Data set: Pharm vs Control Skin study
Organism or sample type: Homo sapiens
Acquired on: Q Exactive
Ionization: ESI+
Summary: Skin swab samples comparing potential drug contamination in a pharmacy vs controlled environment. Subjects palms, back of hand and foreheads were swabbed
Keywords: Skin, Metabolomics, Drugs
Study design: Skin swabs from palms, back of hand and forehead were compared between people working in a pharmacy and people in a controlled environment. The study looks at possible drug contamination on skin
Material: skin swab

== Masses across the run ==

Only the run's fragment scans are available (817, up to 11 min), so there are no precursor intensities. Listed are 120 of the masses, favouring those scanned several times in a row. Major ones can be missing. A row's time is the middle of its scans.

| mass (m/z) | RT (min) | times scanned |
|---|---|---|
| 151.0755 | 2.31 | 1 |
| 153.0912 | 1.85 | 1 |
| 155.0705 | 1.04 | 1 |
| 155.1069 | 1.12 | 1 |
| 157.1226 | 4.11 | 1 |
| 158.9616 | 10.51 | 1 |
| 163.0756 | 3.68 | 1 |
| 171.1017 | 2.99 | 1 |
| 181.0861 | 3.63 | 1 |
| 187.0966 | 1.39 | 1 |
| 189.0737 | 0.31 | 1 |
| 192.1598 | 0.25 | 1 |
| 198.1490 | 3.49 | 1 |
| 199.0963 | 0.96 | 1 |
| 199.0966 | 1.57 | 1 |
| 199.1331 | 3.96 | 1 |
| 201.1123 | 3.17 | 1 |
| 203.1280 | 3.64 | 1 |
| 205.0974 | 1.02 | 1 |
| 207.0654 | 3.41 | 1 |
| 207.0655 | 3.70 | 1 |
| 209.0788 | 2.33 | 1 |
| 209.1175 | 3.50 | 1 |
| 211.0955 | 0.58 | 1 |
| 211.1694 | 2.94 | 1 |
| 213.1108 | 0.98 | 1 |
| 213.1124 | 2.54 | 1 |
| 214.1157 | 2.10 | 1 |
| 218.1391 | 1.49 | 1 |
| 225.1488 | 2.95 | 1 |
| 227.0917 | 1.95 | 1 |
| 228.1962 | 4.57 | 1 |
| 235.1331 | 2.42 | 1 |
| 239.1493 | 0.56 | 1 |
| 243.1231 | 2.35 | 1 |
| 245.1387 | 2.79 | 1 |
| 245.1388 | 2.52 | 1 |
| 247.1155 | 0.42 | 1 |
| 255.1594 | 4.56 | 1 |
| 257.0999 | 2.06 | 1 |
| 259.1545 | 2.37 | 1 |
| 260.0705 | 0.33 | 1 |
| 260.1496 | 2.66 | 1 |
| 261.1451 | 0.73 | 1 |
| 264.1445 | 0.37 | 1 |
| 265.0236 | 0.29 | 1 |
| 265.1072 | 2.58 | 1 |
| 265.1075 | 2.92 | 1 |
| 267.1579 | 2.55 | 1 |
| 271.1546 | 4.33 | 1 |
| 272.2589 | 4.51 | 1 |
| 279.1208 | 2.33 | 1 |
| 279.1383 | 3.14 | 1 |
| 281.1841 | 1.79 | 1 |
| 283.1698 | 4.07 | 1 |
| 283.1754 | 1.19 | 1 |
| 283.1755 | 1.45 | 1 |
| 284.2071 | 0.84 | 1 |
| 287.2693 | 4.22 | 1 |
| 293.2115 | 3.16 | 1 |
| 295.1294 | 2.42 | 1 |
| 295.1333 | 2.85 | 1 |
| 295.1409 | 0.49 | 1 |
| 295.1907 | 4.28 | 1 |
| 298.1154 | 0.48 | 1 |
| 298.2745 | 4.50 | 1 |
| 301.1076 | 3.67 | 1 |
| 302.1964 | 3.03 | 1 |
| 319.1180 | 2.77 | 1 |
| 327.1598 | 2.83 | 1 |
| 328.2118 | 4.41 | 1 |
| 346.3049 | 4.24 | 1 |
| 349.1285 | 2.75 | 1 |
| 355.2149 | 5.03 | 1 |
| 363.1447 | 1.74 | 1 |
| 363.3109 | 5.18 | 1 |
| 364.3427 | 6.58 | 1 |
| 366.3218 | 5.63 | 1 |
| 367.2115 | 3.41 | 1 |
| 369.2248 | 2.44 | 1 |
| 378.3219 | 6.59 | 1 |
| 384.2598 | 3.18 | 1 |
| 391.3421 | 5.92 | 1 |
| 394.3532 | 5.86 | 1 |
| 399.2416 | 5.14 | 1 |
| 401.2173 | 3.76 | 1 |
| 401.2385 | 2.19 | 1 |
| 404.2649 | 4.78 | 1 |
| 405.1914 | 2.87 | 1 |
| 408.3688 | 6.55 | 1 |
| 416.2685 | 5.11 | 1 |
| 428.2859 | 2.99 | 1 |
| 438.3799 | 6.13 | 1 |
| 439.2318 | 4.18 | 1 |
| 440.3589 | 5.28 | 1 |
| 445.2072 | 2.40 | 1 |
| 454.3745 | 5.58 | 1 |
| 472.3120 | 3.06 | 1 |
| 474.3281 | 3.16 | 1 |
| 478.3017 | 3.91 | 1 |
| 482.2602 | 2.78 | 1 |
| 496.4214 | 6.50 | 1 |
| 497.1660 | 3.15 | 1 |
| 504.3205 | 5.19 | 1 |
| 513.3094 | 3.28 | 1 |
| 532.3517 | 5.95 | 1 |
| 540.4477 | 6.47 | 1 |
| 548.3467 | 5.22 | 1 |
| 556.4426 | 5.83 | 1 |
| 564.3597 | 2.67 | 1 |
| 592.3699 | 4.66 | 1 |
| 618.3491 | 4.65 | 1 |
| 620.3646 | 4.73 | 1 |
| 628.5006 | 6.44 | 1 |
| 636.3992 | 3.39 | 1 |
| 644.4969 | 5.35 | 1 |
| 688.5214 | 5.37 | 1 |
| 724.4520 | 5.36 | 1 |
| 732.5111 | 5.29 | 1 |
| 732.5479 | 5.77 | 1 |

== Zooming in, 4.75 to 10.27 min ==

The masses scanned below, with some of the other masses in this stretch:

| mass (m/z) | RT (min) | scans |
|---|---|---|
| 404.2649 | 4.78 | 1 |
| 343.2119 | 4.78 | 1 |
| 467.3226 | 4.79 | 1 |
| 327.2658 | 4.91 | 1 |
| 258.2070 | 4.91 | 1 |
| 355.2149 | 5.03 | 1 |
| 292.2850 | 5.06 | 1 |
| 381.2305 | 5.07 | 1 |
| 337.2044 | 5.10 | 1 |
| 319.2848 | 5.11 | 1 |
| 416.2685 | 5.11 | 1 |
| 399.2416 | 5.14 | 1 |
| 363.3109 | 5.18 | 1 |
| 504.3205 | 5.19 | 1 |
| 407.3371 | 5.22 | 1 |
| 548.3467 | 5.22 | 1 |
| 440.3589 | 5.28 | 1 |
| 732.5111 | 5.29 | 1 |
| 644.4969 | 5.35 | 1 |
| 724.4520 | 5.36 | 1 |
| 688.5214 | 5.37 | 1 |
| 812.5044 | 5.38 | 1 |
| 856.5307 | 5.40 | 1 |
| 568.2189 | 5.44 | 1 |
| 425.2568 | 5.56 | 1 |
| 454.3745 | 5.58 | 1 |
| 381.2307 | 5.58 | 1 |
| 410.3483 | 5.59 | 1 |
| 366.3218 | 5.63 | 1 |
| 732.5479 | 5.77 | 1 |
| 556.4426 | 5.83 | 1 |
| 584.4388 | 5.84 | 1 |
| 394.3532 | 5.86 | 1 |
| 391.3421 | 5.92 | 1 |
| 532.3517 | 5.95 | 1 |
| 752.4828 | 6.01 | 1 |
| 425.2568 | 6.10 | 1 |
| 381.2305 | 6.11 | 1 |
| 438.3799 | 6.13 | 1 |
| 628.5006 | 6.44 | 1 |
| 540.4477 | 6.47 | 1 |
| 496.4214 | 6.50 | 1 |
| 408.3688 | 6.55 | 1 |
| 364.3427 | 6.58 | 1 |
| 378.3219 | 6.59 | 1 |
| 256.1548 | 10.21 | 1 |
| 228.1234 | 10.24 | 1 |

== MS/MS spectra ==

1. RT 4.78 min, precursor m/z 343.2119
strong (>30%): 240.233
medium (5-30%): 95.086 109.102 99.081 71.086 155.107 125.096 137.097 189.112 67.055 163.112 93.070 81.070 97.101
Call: The ion is C18H31O6+. This scan alone may not settle the call. Estimated probability 0.91.
Peak assignments:
- 189.112: C9H17O4+ (loss of C9H14O2)
- 163.112: C11H15O+ (loss of C7H16O5)
- 155.107: C9H15O2+ (loss of C9H16O4)
- 137.097: C9H13O+
- 125.096: C8H13O+
- 109.102: C8H13+
- 99.081: C6H11O+
- 97.101: C7H13+
- 95.086: C7H11+
- 93.070: C7H9+
- 81.070: C6H9+
- 71.086: C5H11+
- 67.055: C5H7+

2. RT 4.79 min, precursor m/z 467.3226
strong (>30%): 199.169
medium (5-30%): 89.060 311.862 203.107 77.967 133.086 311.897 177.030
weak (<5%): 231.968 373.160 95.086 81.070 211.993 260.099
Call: By mass alone: 133.086 C6H13O3+, 89.060 C4H9O2+. Often a marker: 89.060 (polyethylene glycol unit); isomers are possible. Ranked ion formulas (unconfirmed): C23H47O9+, score 0.48. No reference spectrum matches.

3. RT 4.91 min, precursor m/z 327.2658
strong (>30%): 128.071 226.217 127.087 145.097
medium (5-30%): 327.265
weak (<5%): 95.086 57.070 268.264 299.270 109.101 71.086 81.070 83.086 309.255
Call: Tentative composition C18H35N2O3+. This scan alone may not settle the call. Estimated probability 0.81.
Peak assignments:
- 327.265: C18H35N2O3+ (precursor)
- 226.217: C14H28NO+ (loss of C4H7NO2)
- 145.097: C6H13N2O2+ (loss of C12H22O)
- 128.071: C6H10NO2+ (loss of C12H25NO)
- 127.087: C6H11N2O+

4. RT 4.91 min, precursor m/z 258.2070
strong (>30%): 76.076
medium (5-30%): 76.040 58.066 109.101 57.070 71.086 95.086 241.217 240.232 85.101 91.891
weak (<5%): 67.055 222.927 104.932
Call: Likely N-Lauroylglycine, CCCCCCCCCCCC(=O)NCC(=O)O or a close isomer (C14H27NO3, [M+H]+). Estimated probability 0.73.
Peak assignments:
- 109.101: C8H13+ (loss of C6H15NO3)
- 95.086: C7H11+ (loss of C7H17NO3)
- 85.101: C6H13+ (loss of C8H15NO3)
- 76.076: C3H10NO+ (loss of C11H18O2)
- 76.040: C2H6NO2+ (loss of C12H22O)
- 71.086: C5H11+ (loss of C9H17NO3)
- 58.066: C3H8N+
- 57.070: C4H9+

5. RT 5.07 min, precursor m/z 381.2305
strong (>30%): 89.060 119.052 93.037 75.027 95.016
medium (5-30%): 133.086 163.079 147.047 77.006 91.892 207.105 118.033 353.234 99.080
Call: Tentative composition C18H37O6S+. Another ion of the same compound would help confirm this. Estimated probability 0.85.
Peak assignments:
- 207.105: C9H19O3S+ (loss of C9H18O3)
- 163.079: C7H15O2S+
- 147.047: C6H11O2S+
- 133.086: C6H13O3+
- 119.052: C5H11OS+
- 99.080: C6H11O+
- 95.016: C2H7O2S+
- 93.037: C3H9OS+
- 89.060: C4H9O2+
- 77.006: C2H5OS+
- 75.027: C3H7S+

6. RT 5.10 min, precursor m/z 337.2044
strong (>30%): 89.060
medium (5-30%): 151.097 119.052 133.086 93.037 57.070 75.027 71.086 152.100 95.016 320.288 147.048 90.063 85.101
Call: Tentative composition C16H33O5S+. Another ion of the same compound would help confirm this. Estimated probability 0.86.
Peak assignments:
- 151.097: C6H15O4+ (loss of C10H18OS)
- 147.048: C6H11O2S+ (loss of C10H22O3)
- 133.086: C6H13O3+
- 119.052: C5H11OS+
- 95.016: C2H7O2S+
- 93.037: C3H9OS+
- 89.060: C4H9O2+
- 85.101: C6H13+
- 75.027: C3H7S+
- 71.086: C5H11+
- 57.070: C4H9+

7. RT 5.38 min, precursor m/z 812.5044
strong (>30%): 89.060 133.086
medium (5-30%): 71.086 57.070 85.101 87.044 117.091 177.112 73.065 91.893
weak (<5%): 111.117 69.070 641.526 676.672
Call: Tentatively CCCCCCCCCCCCOCCOCCOCCOCCOCCOCCOCCOCCOCCOCCOCCOCCOS(=O)(=O)O or a related isomer (C36H74O16S, [M+NH4]+). Estimated probability 0.53.
Peak assignments:
- 177.112: C8H17O4+
- 133.086: C6H13O3+
- 117.091: C6H13O2+
- 89.060: C4H9O2+
- 87.044: C4H7O2+
- 85.101: C6H13+
- 73.065: C4H9O+
- 71.086: C5H11+
- 57.070: C4H9+

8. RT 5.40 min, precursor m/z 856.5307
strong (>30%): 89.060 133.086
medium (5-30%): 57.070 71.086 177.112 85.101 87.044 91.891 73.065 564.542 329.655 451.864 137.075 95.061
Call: Tentative composition C38H82NO17S+. Estimated probability 0.61.
Possible structures for C38H78O17S [M+NH4]+ (probability):
- CCCCCCCCCCCCOCCOCCOCCOCCOCCOCCOCCOCCOCCOCCOCCOCCOCCOS(=O)(=O)O, p=53%
- something else, p=47%
Peak assignments:
- 177.112: C8H17O4+
- 133.086: C6H13O3+
- 89.060: C4H9O2+
- 87.044: C4H7O2+
- 85.101: C6H13+
- 73.065: C4H9O+
- 71.086: C5H11+
- 57.070: C4H9+

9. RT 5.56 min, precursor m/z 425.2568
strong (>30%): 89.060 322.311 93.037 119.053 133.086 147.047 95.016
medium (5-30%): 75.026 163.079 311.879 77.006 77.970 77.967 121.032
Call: By mass alone: 133.086 C6H13O3+, 89.060 C4H9O2+. Often a marker: 133.086 (polyethylene glycol unit), 89.060 (polyethylene glycol unit); isomers are possible. No formula scored well. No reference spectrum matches.

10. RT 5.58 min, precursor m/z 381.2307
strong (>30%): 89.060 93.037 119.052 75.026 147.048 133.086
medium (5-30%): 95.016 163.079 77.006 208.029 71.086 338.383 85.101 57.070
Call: Ranked ion formulas (unconfirmed): C18H37O6S+, score 0.81. If right, neutral C18H36O6S, [M+H]+. Under C18H37O6S+: assigned ions: 163.079 C7H15O2S+, 147.048 C6H11O2S+, 133.086 C6H13O3+, 119.052 C5H11OS+, 95.016 C2H7O2S+, 93.037 C3H9OS+, 89.060 C4H9O2+, 85.101 C6H13+, 77.006 C2H5OS+, 75.026 C3H7S+, 71.086 C5H11+, 57.070 C4H9+. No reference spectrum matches.

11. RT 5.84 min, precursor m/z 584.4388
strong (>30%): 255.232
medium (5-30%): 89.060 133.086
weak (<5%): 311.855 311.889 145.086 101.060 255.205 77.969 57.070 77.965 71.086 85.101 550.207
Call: Tentative composition C29H62NO10+. Estimated probability 0.66.
Peak assignments:
- 255.232: C16H31O2+
- 133.086: C6H13O3+
- 89.060: C4H9O2+

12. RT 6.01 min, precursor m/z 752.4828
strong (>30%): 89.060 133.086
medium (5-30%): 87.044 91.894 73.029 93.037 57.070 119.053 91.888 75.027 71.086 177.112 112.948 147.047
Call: Tentatively CCCCCCCCCCCCCCOCCOCCOCCOCCOCCOCCOCCOCCOCCOCCOS(=O)(=O)O or a related isomer (C34H70O14S, [M+NH4]+). Estimated probability 0.60.
Peak assignments:
- 177.112: C8H17O4+
- 147.047: C6H11O2S+
- 133.086: C6H13O3+
- 119.053: C5H11OS+
- 93.037: C3H9OS+
- 89.060: C4H9O2+
- 87.044: C4H7O2+
- 75.027: C3H7S+
- 73.029: C3H5O2+
- 71.086: C5H11+
- 57.070: C4H9+

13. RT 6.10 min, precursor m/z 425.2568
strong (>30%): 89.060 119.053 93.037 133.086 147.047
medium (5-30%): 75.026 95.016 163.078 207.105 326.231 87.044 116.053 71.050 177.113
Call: By mass alone: 133.086 C6H13O3+, 89.060 C4H9O2+, 87.044 C4H7O2+, 71.050 C4H7O+. Often a marker: 133.086 (polyethylene glycol unit), 89.060 (polyethylene glycol unit); isomers are possible. Ranked ion formulas (unconfirmed): C20H41O7S+, score 0.23. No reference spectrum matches.

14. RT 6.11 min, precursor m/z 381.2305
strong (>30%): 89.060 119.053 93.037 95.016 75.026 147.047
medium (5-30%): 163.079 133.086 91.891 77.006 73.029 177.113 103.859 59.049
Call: Ranked ion formulas (unconfirmed): C18H37O6S+, score 0.75. If right, neutral C18H36O6S, [M+H]+. Under C18H37O6S+: peaks explained: 177.113 C8H17O4+, 163.079 C7H15O2S+, 147.047 C6H11O2S+, 133.086 C6H13O3+, 119.053 C5H11OS+, 95.016 C2H7O2S+, 93.037 C3H9OS+, 89.060 C4H9O2+, 77.006 C2H5OS+, 75.026 C3H7S+, 73.029 C3H5O2+, 59.049 C3H7O+. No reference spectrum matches.

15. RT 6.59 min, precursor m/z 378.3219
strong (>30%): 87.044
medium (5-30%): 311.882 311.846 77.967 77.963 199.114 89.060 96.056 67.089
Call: Tentative composition C20H44NO5+. Estimated probability 0.74.
Peak assignments:
- 87.044: C4H7O2+

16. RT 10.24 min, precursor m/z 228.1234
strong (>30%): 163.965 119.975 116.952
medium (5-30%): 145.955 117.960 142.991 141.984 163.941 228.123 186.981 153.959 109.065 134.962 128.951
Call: The ion is C11H18NO4+. This scan alone may not settle the call. Much of the strong signal is not assigned to this ion.

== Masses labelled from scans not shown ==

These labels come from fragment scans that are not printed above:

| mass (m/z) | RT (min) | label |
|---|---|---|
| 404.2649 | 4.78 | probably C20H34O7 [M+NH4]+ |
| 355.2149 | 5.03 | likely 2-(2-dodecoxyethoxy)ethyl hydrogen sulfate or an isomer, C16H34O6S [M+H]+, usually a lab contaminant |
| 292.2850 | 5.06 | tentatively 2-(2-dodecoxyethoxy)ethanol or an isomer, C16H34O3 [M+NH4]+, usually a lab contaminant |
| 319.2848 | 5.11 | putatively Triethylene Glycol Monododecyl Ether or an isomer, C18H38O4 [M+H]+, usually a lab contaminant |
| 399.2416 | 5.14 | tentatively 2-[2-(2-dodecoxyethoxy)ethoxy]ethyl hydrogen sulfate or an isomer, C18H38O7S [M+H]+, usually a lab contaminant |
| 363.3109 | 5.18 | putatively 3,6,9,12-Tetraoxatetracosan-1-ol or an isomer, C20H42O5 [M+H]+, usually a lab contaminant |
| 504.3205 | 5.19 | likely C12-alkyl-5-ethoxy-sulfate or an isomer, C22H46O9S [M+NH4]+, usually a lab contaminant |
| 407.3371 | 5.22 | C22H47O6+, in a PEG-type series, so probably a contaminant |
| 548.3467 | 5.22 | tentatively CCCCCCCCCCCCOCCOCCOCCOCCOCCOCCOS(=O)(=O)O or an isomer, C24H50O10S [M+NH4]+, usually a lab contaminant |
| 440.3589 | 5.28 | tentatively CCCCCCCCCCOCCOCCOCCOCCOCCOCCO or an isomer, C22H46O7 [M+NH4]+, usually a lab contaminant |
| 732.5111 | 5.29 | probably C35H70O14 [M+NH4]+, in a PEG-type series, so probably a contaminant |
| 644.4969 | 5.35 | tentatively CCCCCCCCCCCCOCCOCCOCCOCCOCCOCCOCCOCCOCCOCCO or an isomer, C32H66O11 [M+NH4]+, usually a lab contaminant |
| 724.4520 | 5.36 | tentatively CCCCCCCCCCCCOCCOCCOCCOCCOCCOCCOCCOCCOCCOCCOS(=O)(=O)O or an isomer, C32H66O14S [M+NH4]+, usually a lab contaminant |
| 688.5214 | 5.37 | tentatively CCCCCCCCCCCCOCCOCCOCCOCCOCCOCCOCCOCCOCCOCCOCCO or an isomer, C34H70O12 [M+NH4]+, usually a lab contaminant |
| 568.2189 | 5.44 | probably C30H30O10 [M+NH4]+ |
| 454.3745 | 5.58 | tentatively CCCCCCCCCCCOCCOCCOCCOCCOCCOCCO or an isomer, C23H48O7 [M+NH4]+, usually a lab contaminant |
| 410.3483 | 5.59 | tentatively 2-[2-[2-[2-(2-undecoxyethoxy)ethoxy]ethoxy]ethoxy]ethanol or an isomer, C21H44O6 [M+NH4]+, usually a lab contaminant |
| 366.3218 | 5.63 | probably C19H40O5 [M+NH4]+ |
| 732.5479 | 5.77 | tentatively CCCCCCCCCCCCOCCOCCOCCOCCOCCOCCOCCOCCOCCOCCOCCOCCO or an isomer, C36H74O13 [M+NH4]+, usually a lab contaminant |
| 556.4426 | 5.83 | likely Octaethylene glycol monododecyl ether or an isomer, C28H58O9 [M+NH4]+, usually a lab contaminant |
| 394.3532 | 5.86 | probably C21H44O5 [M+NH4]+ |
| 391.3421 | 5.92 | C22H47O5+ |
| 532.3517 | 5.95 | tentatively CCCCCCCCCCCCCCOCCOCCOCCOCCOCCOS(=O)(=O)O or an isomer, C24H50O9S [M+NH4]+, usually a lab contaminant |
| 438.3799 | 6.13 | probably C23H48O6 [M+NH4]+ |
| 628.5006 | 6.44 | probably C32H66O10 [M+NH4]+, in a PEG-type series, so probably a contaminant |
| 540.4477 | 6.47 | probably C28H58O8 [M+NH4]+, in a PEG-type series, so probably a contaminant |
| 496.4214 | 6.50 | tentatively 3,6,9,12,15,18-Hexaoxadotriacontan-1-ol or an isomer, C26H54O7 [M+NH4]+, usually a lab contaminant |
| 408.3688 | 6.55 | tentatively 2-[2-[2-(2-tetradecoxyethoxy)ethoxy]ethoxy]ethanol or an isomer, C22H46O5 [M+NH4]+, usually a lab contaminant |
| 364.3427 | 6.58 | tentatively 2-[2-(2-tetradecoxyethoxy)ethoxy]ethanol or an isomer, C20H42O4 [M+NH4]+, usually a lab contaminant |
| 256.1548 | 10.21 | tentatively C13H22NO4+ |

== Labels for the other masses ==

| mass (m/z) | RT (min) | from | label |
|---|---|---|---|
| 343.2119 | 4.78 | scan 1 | probably C18H31O6+ |
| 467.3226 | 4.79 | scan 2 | unassigned |
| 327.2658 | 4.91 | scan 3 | tentatively C18H35N2O3+ |
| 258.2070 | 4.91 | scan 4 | likely N-Lauroylglycine or an isomer, C14H27NO3 [M+H]+ |
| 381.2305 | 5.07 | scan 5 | tentatively C18H37O6S+ |
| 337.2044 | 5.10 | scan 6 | tentatively C16H33O5S+ |
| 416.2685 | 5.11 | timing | probably [M+NH4]+ of the molecule that gives 399.2416 (C18H38O7S), usually a lab contaminant |
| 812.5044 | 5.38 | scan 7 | tentatively CCCCCCCCCCCCOCCOCCOCCOCCOCCOCCOCCOCCOCCOCCOCCOCCOS(=O)(=O)O or an isomer, C36H74O16S [M+NH4]+, usually a lab contaminant |
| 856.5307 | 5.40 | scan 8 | tentatively C38H82NO17S+, in a PEG-type series, so probably a contaminant |
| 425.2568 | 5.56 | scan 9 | unassigned |
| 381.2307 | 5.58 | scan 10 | unassigned |
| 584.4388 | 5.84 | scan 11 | tentatively C29H62NO10+ |
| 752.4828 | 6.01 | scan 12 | tentatively CCCCCCCCCCCCCCOCCOCCOCCOCCOCCOCCOCCOCCOCCOCCOS(=O)(=O)O or an isomer, C34H70O14S [M+NH4]+, usually a lab contaminant |
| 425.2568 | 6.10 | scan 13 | unassigned |
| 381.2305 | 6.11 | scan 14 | unassigned |
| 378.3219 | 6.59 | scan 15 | tentatively C20H44NO5+ |
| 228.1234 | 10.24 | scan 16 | probably C11H18NO4+ (the spectrum may be mixed) |

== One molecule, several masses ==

- At 5.14 min, 2 masses probably come from one molecule, tentatively 2-[2-(2-dodecoxyethoxy)ethoxy]ethyl hydrogen sulfate or an isomer (C18H38O7S), usually a lab contaminant: 399.2416 [M+H]+ and 416.2685 [M+NH4]+.